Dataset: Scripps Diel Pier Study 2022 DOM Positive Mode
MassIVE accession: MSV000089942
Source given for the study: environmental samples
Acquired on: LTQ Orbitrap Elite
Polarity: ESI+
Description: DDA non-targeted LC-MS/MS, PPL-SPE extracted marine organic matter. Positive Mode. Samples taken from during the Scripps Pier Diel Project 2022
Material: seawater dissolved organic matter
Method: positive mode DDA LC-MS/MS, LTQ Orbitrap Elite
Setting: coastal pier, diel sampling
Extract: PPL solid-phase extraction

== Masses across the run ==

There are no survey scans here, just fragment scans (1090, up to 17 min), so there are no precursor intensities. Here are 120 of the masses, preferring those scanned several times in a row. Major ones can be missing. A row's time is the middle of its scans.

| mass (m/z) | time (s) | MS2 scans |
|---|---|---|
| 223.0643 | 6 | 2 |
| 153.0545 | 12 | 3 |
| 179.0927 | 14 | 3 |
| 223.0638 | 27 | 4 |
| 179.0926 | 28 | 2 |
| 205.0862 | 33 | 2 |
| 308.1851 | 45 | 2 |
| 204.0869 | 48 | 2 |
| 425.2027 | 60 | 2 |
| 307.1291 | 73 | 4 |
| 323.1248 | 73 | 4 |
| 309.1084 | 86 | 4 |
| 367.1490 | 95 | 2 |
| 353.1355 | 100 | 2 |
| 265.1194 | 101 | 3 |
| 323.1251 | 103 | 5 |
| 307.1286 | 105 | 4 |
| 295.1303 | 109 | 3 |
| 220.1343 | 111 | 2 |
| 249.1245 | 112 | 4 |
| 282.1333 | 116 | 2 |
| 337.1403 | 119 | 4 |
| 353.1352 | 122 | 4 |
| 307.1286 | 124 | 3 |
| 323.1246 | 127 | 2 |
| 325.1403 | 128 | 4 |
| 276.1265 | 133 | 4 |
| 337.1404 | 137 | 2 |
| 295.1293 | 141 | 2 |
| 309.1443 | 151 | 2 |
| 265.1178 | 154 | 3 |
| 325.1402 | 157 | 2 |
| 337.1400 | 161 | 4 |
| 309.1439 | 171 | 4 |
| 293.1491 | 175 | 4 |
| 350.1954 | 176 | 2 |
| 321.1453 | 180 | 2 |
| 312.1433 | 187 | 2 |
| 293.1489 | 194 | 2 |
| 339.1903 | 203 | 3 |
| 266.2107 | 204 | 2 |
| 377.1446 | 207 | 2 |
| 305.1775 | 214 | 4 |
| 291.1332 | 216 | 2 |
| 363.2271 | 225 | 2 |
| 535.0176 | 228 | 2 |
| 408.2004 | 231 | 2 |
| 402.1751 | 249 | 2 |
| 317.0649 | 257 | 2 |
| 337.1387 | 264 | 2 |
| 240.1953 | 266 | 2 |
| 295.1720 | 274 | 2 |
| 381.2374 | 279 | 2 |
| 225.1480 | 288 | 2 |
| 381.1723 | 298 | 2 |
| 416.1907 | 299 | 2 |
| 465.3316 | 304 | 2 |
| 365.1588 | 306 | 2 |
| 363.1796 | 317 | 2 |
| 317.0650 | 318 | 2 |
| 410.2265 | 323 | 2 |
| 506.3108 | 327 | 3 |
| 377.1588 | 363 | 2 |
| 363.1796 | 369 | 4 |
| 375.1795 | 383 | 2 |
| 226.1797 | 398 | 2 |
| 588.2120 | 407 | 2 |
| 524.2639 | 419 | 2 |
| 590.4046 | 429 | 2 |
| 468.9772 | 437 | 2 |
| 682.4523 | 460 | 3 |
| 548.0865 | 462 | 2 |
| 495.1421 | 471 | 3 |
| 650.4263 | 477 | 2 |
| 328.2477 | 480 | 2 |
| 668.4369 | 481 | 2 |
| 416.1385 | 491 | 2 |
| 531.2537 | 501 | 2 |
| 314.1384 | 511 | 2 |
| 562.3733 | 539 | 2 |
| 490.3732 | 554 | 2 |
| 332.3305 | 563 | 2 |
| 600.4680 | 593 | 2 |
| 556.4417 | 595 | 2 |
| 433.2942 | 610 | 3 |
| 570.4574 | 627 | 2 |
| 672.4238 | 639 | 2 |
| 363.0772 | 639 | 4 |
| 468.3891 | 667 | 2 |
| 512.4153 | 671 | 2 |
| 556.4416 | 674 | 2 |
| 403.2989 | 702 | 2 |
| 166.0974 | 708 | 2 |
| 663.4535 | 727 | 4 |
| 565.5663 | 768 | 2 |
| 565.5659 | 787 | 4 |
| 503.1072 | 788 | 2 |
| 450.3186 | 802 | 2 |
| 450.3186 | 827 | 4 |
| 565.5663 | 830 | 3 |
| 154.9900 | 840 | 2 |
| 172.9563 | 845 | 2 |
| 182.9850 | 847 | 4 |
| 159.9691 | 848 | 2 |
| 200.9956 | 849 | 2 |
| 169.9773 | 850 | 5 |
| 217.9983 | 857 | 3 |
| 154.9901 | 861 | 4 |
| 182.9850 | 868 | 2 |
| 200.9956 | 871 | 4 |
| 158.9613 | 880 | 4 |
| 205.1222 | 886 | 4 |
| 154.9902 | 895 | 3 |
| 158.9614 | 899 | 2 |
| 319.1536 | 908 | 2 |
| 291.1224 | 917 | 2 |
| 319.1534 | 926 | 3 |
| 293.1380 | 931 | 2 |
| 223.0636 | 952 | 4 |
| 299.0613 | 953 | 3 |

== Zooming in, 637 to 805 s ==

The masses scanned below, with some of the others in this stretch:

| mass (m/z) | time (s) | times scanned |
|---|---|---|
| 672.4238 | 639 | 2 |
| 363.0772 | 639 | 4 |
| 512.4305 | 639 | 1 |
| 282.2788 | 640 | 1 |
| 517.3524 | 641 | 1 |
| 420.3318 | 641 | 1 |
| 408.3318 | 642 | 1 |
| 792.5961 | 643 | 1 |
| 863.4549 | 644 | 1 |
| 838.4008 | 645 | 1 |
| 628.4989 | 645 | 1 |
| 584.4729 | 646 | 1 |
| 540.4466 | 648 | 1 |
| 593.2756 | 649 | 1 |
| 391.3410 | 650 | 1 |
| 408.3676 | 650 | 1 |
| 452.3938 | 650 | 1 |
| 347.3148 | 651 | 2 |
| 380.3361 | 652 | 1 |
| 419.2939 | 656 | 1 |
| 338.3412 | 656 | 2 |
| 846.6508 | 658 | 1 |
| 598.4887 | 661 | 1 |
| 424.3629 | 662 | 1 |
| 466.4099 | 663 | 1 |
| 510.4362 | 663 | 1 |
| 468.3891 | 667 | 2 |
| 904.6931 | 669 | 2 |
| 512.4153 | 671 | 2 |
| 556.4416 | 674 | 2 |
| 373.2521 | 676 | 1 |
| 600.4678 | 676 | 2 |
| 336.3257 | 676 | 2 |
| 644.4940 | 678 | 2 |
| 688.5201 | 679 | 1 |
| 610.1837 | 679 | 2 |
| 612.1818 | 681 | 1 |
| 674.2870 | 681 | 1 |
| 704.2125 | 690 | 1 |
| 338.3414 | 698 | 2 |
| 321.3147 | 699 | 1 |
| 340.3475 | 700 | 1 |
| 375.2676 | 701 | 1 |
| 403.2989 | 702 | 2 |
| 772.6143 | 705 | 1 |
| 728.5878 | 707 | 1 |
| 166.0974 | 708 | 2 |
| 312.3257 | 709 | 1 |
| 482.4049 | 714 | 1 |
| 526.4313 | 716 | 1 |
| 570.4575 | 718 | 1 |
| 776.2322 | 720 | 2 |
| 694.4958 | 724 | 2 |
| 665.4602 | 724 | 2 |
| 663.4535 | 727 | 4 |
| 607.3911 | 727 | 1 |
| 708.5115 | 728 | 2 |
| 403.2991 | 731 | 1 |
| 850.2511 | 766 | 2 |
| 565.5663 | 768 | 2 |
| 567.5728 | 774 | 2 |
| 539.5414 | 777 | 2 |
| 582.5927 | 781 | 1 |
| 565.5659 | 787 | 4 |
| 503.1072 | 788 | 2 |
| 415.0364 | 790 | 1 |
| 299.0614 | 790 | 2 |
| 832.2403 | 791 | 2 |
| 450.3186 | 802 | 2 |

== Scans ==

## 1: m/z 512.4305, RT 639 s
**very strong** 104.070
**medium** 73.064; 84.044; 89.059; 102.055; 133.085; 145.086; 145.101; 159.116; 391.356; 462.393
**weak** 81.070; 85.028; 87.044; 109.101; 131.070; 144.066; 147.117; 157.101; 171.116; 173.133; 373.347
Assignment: Ion C30H58NO5+, likely [M+H]+ of C30H57NO5; structure open.
Annotated peaks:
462.393 = C29H52NO3+
159.116 = C12H15+
157.101 = C12H13+
145.101 = C11H13+
145.086 = C7H13O3+
104.070 = C4H10NO2+
102.055 = C4H8NO2+
87.044 = C4H7O2+
84.044 = C4H6NO+
73.064 = C4H9O+

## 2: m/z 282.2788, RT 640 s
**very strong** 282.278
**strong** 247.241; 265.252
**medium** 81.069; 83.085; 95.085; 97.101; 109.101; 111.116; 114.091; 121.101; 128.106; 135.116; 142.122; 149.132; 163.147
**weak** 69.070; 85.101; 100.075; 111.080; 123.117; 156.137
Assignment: Tentatively the lipid FA 18:1 amide (C18H35NO, [M+H]+).
Annotated peaks:
282.278 = precursor
265.252 = C18H33O+ (NH3 lost)
247.241 = C18H31+ (H2O + NH3 lost)
156.137 = C9H18NO+
149.132 = C11H17+
142.122 = C8H16NO+
135.116 = C10H15+
128.106 = C7H14NO+
123.117 = C9H15+
121.101 = C9H13+
114.091 = C6H12NO+
111.116 = C8H15+
111.080 = C7H11O+
109.101 = C8H13+
100.075 = C5H10NO+
97.101 = C7H13+
95.085 = C7H11+
85.101 = C6H13+
83.085 = C6H11+
81.069 = C6H9+
69.070 = C5H9+

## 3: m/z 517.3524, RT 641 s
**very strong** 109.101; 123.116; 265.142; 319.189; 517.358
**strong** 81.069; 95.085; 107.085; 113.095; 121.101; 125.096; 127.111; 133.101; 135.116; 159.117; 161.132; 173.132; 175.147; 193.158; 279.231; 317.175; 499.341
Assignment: Precursor loses H2O to 499.341. Low-mass fragments fit 173.132 C13H17+, 159.117 C12H15+, 135.116 C10H15+, 133.101 C10H13+, 127.111 C8H15O+, 125.096 C8H13O+, 123.116 C9H15+, 121.101 C9H13+, 113.095 C7H13O+, 109.101 C8H13+, 107.085 C8H11+, 95.085 C7H11+, 81.069 C6H9+. Formula: undetermined. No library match. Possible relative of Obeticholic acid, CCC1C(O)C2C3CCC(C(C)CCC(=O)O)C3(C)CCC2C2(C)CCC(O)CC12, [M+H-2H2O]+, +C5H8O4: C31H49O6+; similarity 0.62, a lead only.

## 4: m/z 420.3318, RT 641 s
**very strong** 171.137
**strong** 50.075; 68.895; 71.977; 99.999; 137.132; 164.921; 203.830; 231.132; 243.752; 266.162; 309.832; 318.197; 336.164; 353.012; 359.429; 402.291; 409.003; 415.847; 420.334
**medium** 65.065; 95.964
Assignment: Best ion formula, uncertain: C22H46NO6+. A better scan would help confirm this.

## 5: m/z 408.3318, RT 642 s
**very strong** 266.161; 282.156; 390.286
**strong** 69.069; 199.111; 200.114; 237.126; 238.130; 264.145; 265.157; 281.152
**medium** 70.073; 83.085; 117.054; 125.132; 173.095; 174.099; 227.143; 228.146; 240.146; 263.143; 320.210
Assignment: Ion formula C21H46NO6+; adduct and structure open. A better scan would help confirm this.

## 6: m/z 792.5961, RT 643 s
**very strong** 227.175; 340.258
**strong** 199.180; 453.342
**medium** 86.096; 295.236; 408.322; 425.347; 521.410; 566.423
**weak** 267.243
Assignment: Best ion formula, uncertain: C42H78N7O7+.
Structure candidates for C42H77N7O7 [M+H]+, most likely first:
CC(C)CC1NC(=O)C(CC(C)C)NC(=O)C(CC(C)C)NC(=O)C(CC(C)C)NC(=O)C(CC(C)C)NC(=O)C(CC(C)C)NC(=O)C(CC(C)C)NC1=O (in silico), p=14%
not listed, p=86%
Annotated peaks:
453.342 = C24H45N4O4+
425.347 = C23H45N4O3+
340.258 = C18H34N3O3+
295.236 = C17H31N2O2+
227.175 = C12H23N2O2+
199.180 = C11H23N2O+
86.096 = C5H12N+

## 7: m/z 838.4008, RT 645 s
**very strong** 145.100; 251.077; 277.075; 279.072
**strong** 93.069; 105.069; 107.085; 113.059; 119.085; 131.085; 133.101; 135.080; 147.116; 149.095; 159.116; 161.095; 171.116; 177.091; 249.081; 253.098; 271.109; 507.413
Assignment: Low-mass fragments fit 171.116 C13H15+, 161.095 C11H13O+, 159.116 C12H15+, 149.095 C10H13O+, 147.116 C11H15+, 145.100 C11H13+, 133.101 C10H13+, 131.085 C10H11+, 119.085 C9H11+, 113.059 C6H9O2+, 107.085 C8H11+, 105.069 C8H9+, 93.069 C7H9+. Formula: undetermined. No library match.

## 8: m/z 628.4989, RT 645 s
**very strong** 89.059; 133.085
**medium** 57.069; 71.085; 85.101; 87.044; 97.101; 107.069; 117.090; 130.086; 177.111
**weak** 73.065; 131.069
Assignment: Ion formula C32H70NO10+; adduct and structure open. Class: Organooxygen compounds.
Annotated peaks:
177.111 = C8H17O4+
133.085 = C6H13O3+
117.090 = C6H13O2+
107.069 = C4H11O3+
97.101 = C7H13+
89.059 = C4H9O2+
87.044 = C4H7O2+
85.101 = C6H13+
71.085 = C5H11+
57.069 = C4H9+

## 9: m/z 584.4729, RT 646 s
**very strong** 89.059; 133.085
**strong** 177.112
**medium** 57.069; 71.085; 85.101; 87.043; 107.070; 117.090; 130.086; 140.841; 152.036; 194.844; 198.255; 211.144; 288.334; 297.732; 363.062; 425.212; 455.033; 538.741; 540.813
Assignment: Tentatively CCCCCCCCCCCCCCOCCOCCOCCOCCOCCOCCOCCOCCO or a related isomer (C30H62O9, [M+NH4]+). Class: Organooxygen compounds.
Annotated peaks:
177.112 = C8H17O4+
133.085 = C6H13O3+
117.090 = C6H13O2+
107.070 = C4H11O3+
89.059 = C4H9O2+
87.043 = C4H7O2+
85.101 = C6H13+
71.085 = C5H11+
57.069 = C4H9+

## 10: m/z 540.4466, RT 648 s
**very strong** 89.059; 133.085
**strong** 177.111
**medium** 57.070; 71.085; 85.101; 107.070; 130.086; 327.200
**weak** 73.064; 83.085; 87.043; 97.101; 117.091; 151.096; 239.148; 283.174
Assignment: Tentatively CCCCCCCCCCCCCCOCCOCCOCCOCCOCCOCCOCCO or a related isomer (C28H58O8, [M+NH4]+). Class: Organooxygen compounds.
Annotated peaks:
327.200 = C14H31O8+
283.174 = C12H27O7+
117.091 = C6H13O2+
107.070 = C4H11O3+
97.101 = C7H13+
85.101 = C6H13+
73.064 = C4H9O+
71.085 = C5H11+
57.070 = C4H9+

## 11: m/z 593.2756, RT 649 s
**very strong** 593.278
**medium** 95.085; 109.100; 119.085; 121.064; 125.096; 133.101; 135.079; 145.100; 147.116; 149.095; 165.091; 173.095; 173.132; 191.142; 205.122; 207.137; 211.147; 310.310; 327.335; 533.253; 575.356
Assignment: Precursor loses C2H4O2 to 533.253. Low-mass fragments fit 173.132 C13H17+, 149.095 C10H13O+, 147.116 C11H15+, 145.100 C11H13+, 133.101 C10H13+, 125.096 C8H13O+, 121.064 C8H9O+, 119.085 C9H11+, 109.100 C8H13+, 95.085 C7H11+. Formula: undetermined. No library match.

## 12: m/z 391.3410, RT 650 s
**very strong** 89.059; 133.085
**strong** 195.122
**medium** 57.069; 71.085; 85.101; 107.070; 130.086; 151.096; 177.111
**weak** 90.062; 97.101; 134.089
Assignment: Tentatively 2-[2-[2-(2-tetradecoxyethoxy)ethoxy]ethoxy]ethanol, CCCCCCCCCCCCCCOCCOCCOCCOCCO or a related isomer (C22H46O5, [M+H]+). Class: Organooxygen compounds.
Annotated peaks:
195.122 = C8H19O5+
151.096 = C6H15O4+
107.070 = C4H11O3+
85.101 = C6H13+
71.085 = C5H11+
57.069 = C4H9+

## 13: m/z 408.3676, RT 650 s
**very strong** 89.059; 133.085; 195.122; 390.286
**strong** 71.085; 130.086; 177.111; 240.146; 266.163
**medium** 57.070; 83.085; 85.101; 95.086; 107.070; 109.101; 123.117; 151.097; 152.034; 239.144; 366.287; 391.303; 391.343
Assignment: Appears at about the same time as scan 12, and together they fit one molecule, C22H46O5, as [M+H]+ there and [M+NH4]+ here. That would make the ion C22H50NO5+.
Annotated peaks:
195.122 = C8H19O5+
123.117 = C9H15+
109.101 = C8H13+
107.070 = C4H11O3+
95.086 = C7H11+
85.101 = C6H13+
83.085 = C6H11+
71.085 = C5H11+
57.070 = C4H9+

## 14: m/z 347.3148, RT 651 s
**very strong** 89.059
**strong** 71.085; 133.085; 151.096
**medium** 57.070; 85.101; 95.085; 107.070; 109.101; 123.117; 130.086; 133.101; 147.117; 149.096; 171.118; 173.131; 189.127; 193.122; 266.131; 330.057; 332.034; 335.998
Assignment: Likely 2-[2-(2-tetradecoxyethoxy)ethoxy]ethanol, CCCCCCCCCCCCCCOCCOCCOCCO or a close isomer (C20H42O4, [M+H]+). Class: Organooxygen compounds.
Annotated peaks:
151.096 = C6H15O4+
147.117 = C11H15+
133.101 = C10H13+
123.117 = C9H15+
109.101 = C8H13+
107.070 = C4H11O3+
95.085 = C7H11+
85.101 = C6H13+
71.085 = C5H11+
57.070 = C4H9+

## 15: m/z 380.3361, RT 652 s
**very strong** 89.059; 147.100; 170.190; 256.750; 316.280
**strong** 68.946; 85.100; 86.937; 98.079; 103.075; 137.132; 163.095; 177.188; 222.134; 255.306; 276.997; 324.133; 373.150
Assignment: Ion formula C20H46NO5+; adduct and structure open. A better scan would help confirm this.

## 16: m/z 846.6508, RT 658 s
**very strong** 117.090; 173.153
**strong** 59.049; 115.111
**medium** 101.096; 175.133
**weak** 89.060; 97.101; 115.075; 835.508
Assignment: Ion C43H92NO14+, likely [M+NH4]+ of C43H88O14; structure open. Class: Organooxygen compounds.
Structure candidates for C43H88O14 [M+NH4]+, most likely first:
CCCCOCC(C)OCC(C)OCC(C)OCC(C)OCC(C)OCC(C)OCC(C)OCC(C)OCC(C)OCC(C)OCC(C)OCC(C)OCC(C)O (in silico), p=17%
CCCCOC(C)COC(C)COC(C)COC(C)COC(C)COC(C)COC(C)COC(C)COC(C)COC(C)COC(C)COC(C)COC(C)CO, p=9%
not listed, p=74%
Annotated peaks:
173.153 = C10H21O2+
117.090 = C6H13O2+
115.111 = C7H15O+
115.075 = C6H11O2+
101.096 = C6H13O+
97.101 = C7H13+
59.049 = C3H7O+

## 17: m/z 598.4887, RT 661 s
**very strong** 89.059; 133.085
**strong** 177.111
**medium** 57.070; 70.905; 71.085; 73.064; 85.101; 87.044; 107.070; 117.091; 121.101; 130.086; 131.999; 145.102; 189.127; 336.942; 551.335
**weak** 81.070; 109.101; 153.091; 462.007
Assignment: Tentatively CCCCCCCCCCCCCCCOCCOCCOCCOCCOCCOCCOCCOCCO or a related isomer (C31H64O9, [M+NH4]+). Class: Organooxygen compounds.
Annotated peaks:
189.127 = C13H17O+
153.091 = C9H13O2+
121.101 = C9H13+
117.091 = C6H13O2+
109.101 = C8H13+
107.070 = C4H11O3+
87.044 = C4H7O2+
85.101 = C6H13+
81.070 = C6H9+
73.064 = C4H9O+
71.085 = C5H11+
57.070 = C4H9+

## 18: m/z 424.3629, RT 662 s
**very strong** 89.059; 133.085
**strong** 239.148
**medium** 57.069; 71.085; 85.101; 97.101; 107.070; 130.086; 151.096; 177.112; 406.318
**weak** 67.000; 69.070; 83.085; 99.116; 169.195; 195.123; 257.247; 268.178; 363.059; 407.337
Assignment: Tentatively Laureth-5, CCCCCCCCCCCCOCCOCCOCCOCCOCCO or a related isomer (C22H46O6, [M+NH4]+). Class: Organooxygen compounds.
Annotated peaks:
239.148 = C10H23O6+
169.195 = C12H25+
151.096 = C6H15O4+
107.070 = C4H11O3+
97.101 = C7H13+
85.101 = C6H13+
71.085 = C5H11+
57.069 = C4H9+

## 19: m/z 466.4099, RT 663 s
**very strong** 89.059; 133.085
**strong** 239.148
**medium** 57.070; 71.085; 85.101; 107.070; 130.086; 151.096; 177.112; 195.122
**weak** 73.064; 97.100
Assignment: Tentatively CCCCCCCCCCCCCCCOCCOCCOCCOCCOCCO or a related isomer (C25H52O6, [M+NH4]+). Class: Organooxygen compounds.
Annotated peaks:
239.148 = C10H23O6+
195.122 = C8H19O5+
151.096 = C6H15O4+
107.070 = C4H11O3+
97.100 = C7H13+
85.101 = C6H13+
71.085 = C5H11+
57.070 = C4H9+

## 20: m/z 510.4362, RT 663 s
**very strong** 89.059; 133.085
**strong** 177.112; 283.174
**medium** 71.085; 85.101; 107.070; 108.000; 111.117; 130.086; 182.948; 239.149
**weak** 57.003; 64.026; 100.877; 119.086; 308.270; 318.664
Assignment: Tentatively CCCCCCCCCCCCCCCOCCOCCOCCOCCOCCOCCO or a related isomer (C27H56O7, [M+NH4]+). Class: Organooxygen compounds.
Annotated peaks:
283.174 = C12H27O7+
239.149 = C10H23O6+
111.117 = C8H15+
107.070 = C4H11O3+
85.101 = C6H13+
71.085 = C5H11+

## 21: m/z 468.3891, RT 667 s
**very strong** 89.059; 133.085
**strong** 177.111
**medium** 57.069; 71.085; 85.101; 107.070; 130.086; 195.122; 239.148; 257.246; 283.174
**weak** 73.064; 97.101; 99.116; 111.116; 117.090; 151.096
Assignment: Ion C24H54NO7+, likely [M+NH4]+ of C24H50O7; structure open. Class: Organooxygen compounds.
Structure candidates for C24H50O7 [M+NH4]+, most likely first:
Hexaethylene glycol monododecyl ether, CCCCCCCCCCCCOCCOCCOCCOCCOCCOCCO, p=33%
CCCCCCCCCCC(C)OCCOCCOCCOCCOCCOCCO (in silico), p=5%
not listed, p=62%
Annotated peaks:
283.174 = C12H27O7+
257.246 = C16H33O2+
239.148 = C10H23O6+
195.122 = C8H19O5+
117.090 = C6H13O2+
107.070 = C4H11O3+
97.101 = C7H13+
85.101 = C6H13+
71.085 = C5H11+
57.069 = C4H9+

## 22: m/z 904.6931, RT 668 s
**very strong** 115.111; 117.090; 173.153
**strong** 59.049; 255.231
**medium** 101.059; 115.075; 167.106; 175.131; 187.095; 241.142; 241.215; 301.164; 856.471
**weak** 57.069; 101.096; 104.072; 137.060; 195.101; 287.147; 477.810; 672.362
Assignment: Best ion formula, uncertain: C46H98NO15+.
Structure candidates for C46H94O15 [M+NH4]+, most likely first:
CCCCOCC(C)OCC(C)OCC(C)OCC(C)OCC(C)OCC(C)OCC(C)OCC(C)OCC(C)OCC(C)OCC(C)OCC(C)OCC(C)OCC(C)O, p=38%
CCCCOC(C)COC(C)COC(C)COC(C)COC(C)COC(C)COC(C)COC(C)COC(C)COC(C)COC(C)COC(C)COC(C)COC(C)CO, p=11%
not listed, p=51%
Annotated peaks:
301.164 = C15H25O6+
255.231 = C16H31O2+
241.215 = C15H29O2+
241.142 = C13H21O4+
195.101 = C11H15O3+
187.095 = C9H15O4+
175.131 = C9H19O3+
173.153 = C10H21O2+
167.106 = C10H15O2+
117.090 = C6H13O2+
115.111 = C7H15O+
115.075 = C6H11O2+
101.096 = C6H13O+
101.059 = C5H9O2+
59.049 = C3H7O+
57.069 = C4H9+

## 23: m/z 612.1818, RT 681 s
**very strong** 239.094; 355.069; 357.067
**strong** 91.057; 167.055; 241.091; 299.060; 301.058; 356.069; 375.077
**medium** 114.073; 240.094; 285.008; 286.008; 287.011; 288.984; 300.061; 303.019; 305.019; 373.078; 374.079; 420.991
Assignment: Formula: undetermined. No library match.

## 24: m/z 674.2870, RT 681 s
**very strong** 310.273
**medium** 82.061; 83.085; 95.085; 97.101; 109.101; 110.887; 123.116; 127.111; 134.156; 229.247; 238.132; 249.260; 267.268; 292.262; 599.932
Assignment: Low-mass fragments fit 127.111 C8H15O+, 123.116 C9H15+, 109.101 C8H13+, 97.101 C7H13+, 95.085 C7H11+, 83.085 C6H11+. Formula candidates: C38H45NO8P+ 0.10. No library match.

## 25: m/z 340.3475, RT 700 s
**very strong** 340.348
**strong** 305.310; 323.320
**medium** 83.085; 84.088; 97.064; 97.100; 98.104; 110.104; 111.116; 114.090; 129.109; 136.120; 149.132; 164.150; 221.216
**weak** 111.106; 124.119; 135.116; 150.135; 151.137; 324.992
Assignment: Best ion formula, uncertain: C22H44NO+. The selected precursor is its M+2 isotope peak.

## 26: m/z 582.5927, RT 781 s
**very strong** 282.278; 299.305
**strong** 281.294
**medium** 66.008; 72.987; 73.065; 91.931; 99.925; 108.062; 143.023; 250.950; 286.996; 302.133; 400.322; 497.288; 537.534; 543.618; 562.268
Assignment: Tentatively N-[2-(hexadecanoylamino)ethyl]octadecanamide, CCCCCCCCCCCCCCCCCC(=O)NCCNC(=O)CCCCCCCCCCCCCCC or a related isomer (C36H72N2O2, [M+NH4]+).
Annotated peaks:
537.534 = C34H69N2O2+ (C2H7N lost)
299.305 = C18H39N2O+
282.278 = C18H36NO+
281.294 = C18H37N2+
73.065 = C4H9O+

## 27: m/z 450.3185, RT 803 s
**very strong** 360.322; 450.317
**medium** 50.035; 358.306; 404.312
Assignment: Formula candidates: C24H45NNaO5+ 0.12. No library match.

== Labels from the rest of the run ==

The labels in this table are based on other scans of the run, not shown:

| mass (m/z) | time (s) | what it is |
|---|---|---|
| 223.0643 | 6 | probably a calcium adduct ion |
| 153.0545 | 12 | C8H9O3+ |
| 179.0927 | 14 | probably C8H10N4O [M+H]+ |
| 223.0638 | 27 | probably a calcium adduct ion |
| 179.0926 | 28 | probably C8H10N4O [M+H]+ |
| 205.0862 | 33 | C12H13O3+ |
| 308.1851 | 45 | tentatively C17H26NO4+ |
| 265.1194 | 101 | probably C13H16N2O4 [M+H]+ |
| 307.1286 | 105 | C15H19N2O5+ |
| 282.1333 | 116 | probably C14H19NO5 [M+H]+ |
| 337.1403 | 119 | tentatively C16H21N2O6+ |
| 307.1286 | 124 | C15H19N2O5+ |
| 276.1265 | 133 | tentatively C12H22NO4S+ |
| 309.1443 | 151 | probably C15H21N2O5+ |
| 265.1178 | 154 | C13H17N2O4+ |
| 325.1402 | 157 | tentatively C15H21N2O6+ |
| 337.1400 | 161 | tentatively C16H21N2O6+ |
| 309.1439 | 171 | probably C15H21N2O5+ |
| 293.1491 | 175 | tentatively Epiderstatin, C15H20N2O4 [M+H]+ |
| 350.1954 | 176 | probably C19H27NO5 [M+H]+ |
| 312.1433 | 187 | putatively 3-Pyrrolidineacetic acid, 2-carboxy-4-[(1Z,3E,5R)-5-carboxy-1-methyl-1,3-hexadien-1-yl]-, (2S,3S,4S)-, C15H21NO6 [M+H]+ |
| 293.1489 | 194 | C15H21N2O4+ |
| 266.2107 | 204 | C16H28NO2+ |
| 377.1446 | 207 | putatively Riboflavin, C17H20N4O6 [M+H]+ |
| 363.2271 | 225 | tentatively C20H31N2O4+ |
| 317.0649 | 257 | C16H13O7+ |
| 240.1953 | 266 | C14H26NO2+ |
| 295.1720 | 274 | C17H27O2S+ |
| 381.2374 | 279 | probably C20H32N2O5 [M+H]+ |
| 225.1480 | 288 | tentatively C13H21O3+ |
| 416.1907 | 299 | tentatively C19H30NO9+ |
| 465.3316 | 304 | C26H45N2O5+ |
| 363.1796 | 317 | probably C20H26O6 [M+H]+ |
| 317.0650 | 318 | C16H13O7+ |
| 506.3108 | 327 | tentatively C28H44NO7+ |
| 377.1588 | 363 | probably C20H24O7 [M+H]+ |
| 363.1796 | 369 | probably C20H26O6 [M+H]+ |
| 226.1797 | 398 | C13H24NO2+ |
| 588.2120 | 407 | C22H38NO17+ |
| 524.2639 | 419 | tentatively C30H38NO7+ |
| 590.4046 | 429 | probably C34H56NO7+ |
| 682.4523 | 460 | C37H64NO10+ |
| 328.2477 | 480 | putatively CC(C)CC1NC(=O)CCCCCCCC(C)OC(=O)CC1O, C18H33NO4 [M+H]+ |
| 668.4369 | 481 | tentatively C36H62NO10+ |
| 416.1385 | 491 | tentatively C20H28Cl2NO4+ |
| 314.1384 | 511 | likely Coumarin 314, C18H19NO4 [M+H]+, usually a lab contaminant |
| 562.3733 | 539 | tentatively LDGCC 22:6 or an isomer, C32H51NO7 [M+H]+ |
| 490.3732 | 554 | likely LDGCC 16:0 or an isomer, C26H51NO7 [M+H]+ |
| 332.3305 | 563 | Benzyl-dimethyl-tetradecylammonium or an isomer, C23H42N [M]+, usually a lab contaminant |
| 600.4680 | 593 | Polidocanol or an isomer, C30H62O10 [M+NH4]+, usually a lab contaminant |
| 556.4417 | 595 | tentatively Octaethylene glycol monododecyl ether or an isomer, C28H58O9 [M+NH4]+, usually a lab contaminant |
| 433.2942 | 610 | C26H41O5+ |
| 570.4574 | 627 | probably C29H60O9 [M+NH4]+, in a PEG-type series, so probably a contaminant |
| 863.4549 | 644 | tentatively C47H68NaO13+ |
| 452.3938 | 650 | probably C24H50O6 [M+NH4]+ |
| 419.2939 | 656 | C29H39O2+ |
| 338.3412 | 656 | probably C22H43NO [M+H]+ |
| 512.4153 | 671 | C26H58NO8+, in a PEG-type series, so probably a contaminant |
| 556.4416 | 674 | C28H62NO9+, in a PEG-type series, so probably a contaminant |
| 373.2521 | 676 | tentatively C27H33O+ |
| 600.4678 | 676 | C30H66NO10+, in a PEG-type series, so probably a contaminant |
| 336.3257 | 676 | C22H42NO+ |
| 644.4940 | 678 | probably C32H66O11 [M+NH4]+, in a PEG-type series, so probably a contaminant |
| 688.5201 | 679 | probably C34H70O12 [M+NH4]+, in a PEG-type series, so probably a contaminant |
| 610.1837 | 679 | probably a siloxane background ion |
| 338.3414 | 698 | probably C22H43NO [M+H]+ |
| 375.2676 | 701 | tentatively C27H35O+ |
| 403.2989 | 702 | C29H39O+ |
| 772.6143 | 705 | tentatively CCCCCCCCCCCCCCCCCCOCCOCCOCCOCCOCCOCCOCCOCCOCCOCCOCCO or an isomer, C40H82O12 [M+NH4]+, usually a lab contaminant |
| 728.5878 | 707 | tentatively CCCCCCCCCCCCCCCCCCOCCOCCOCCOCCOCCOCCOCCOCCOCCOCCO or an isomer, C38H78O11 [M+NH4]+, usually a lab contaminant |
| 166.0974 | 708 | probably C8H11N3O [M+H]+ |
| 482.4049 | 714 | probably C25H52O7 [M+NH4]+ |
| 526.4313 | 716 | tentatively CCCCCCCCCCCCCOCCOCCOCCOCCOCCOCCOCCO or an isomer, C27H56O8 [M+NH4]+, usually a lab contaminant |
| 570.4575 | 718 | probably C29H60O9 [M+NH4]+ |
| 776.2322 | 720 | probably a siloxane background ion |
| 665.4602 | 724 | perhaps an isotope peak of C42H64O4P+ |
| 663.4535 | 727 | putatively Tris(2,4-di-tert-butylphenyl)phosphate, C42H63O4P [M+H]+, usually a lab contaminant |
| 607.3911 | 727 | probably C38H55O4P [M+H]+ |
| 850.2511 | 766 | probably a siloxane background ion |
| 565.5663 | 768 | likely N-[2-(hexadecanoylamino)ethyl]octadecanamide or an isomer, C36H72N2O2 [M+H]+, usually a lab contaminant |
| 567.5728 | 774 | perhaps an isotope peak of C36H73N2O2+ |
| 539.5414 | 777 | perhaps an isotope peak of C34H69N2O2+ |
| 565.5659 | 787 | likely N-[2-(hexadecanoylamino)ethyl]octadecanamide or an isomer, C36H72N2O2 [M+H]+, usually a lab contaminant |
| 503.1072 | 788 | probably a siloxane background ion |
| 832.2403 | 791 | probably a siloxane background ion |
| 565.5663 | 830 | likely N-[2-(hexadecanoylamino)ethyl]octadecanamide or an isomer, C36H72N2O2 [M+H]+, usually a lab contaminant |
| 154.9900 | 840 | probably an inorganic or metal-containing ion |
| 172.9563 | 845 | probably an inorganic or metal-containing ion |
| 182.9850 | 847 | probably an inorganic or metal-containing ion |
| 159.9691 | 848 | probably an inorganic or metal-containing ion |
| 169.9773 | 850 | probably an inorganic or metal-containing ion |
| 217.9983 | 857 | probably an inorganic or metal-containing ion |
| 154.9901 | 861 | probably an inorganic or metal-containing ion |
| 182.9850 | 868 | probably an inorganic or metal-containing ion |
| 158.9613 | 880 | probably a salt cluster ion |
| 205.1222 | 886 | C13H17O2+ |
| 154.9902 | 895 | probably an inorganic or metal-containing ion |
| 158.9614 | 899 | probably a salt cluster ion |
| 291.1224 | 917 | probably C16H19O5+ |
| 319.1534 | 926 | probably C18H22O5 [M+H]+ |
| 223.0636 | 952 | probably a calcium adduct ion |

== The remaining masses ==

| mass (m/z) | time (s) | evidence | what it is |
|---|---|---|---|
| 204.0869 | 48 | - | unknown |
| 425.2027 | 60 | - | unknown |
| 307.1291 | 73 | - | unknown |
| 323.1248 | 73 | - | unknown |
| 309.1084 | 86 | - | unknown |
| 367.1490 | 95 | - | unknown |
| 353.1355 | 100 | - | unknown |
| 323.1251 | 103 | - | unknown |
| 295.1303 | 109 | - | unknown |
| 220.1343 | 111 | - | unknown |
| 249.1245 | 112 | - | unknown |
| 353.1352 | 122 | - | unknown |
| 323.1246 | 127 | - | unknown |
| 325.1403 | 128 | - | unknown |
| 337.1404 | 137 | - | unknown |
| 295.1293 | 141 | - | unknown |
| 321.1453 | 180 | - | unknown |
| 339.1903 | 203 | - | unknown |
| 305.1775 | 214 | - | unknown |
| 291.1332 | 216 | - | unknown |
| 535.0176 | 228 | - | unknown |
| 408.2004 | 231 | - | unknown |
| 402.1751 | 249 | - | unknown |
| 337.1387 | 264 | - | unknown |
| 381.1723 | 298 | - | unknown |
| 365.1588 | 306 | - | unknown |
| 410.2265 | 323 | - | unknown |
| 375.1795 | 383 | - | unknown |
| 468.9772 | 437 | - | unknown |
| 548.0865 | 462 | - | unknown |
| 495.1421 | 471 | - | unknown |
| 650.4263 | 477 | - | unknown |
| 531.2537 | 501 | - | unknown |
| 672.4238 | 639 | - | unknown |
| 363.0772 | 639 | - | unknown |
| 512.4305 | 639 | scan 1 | probably C30H57NO5 [M+H]+ |
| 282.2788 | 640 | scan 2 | tentatively FA 18:1 amide, C18H35NO [M+H]+, usually a lab contaminant |
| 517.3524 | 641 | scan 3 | unknown |
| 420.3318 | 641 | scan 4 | tentatively C22H46NO6+ |
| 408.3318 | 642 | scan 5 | probably C21H46NO6+ |
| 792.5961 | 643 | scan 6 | tentatively C42H78N7O7+ |
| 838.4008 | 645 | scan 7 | unknown |
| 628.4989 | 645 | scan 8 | C32H70NO10+ |
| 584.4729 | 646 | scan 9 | tentatively CCCCCCCCCCCCCCOCCOCCOCCOCCOCCOCCOCCOCCO or an isomer, C30H62O9 [M+NH4]+, usually a lab contaminant |
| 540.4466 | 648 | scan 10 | tentatively CCCCCCCCCCCCCCOCCOCCOCCOCCOCCOCCOCCO or an isomer, C28H58O8 [M+NH4]+, usually a lab contaminant |
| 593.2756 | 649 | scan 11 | unknown |
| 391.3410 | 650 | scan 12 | tentatively 2-[2-[2-(2-tetradecoxyethoxy)ethoxy]ethoxy]ethanol or an isomer, C22H46O5 [M+H]+, usually a lab contaminant |
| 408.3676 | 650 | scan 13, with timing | probably [M+NH4]+ of the molecule that gives 391.3410 (C22H46O5), usually a lab contaminant |
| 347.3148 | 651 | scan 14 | likely 2-[2-(2-tetradecoxyethoxy)ethoxy]ethanol or an isomer, C20H42O4 [M+H]+, usually a lab contaminant |
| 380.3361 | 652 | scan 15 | probably C20H46NO5+, in a PEG-type series, so probably a contaminant |
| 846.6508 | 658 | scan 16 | probably C43H88O14 [M+NH4]+ |
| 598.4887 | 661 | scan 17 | tentatively CCCCCCCCCCCCCCCOCCOCCOCCOCCOCCOCCOCCOCCO or an isomer, C31H64O9 [M+NH4]+, usually a lab contaminant |
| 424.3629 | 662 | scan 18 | tentatively Laureth-5 or an isomer, C22H46O6 [M+NH4]+, usually a lab contaminant |
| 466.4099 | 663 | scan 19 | tentatively CCCCCCCCCCCCCCCOCCOCCOCCOCCOCCO or an isomer, C25H52O6 [M+NH4]+, usually a lab contaminant |
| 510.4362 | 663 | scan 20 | tentatively CCCCCCCCCCCCCCCOCCOCCOCCOCCOCCOCCO or an isomer, C27H56O7 [M+NH4]+, usually a lab contaminant |
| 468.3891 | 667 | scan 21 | probably C24H50O7 [M+NH4]+, in a PEG-type series, so probably a contaminant |
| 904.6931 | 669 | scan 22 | tentatively C46H98NO15+ |
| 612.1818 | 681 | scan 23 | unknown |
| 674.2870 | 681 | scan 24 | unknown |
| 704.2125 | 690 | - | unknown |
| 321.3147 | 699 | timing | probably [M+H-NH3]+ of the molecule that gives 338.3414 (C22H43NO) |
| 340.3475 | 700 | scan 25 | perhaps an isotope peak of C22H44NO+ |
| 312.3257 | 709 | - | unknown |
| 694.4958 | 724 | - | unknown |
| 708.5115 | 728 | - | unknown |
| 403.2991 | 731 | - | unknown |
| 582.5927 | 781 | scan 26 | tentatively N-[2-(hexadecanoylamino)ethyl]octadecanamide or an isomer, C36H72N2O2 [M+NH4]+, usually a lab contaminant |
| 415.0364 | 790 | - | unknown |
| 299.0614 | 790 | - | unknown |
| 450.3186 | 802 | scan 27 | unknown |
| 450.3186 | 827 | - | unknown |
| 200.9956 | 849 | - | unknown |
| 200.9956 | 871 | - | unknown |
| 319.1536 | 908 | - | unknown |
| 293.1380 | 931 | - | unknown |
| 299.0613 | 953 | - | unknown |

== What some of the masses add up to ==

- At 650 s, 2 masses probably come from one molecule, tentatively 2-[2-[2-(2-tetradecoxyethoxy)ethoxy]ethoxy]ethanol or an isomer (C22H46O5), usually a lab contaminant: 391.3410 [M+H]+ and 408.3676 [M+NH4]+.
- At 698 s, 2 masses probably come from one molecule, C22H43NO: 338.3414 [M+H]+ and 321.3147 [M+H-NH3]+.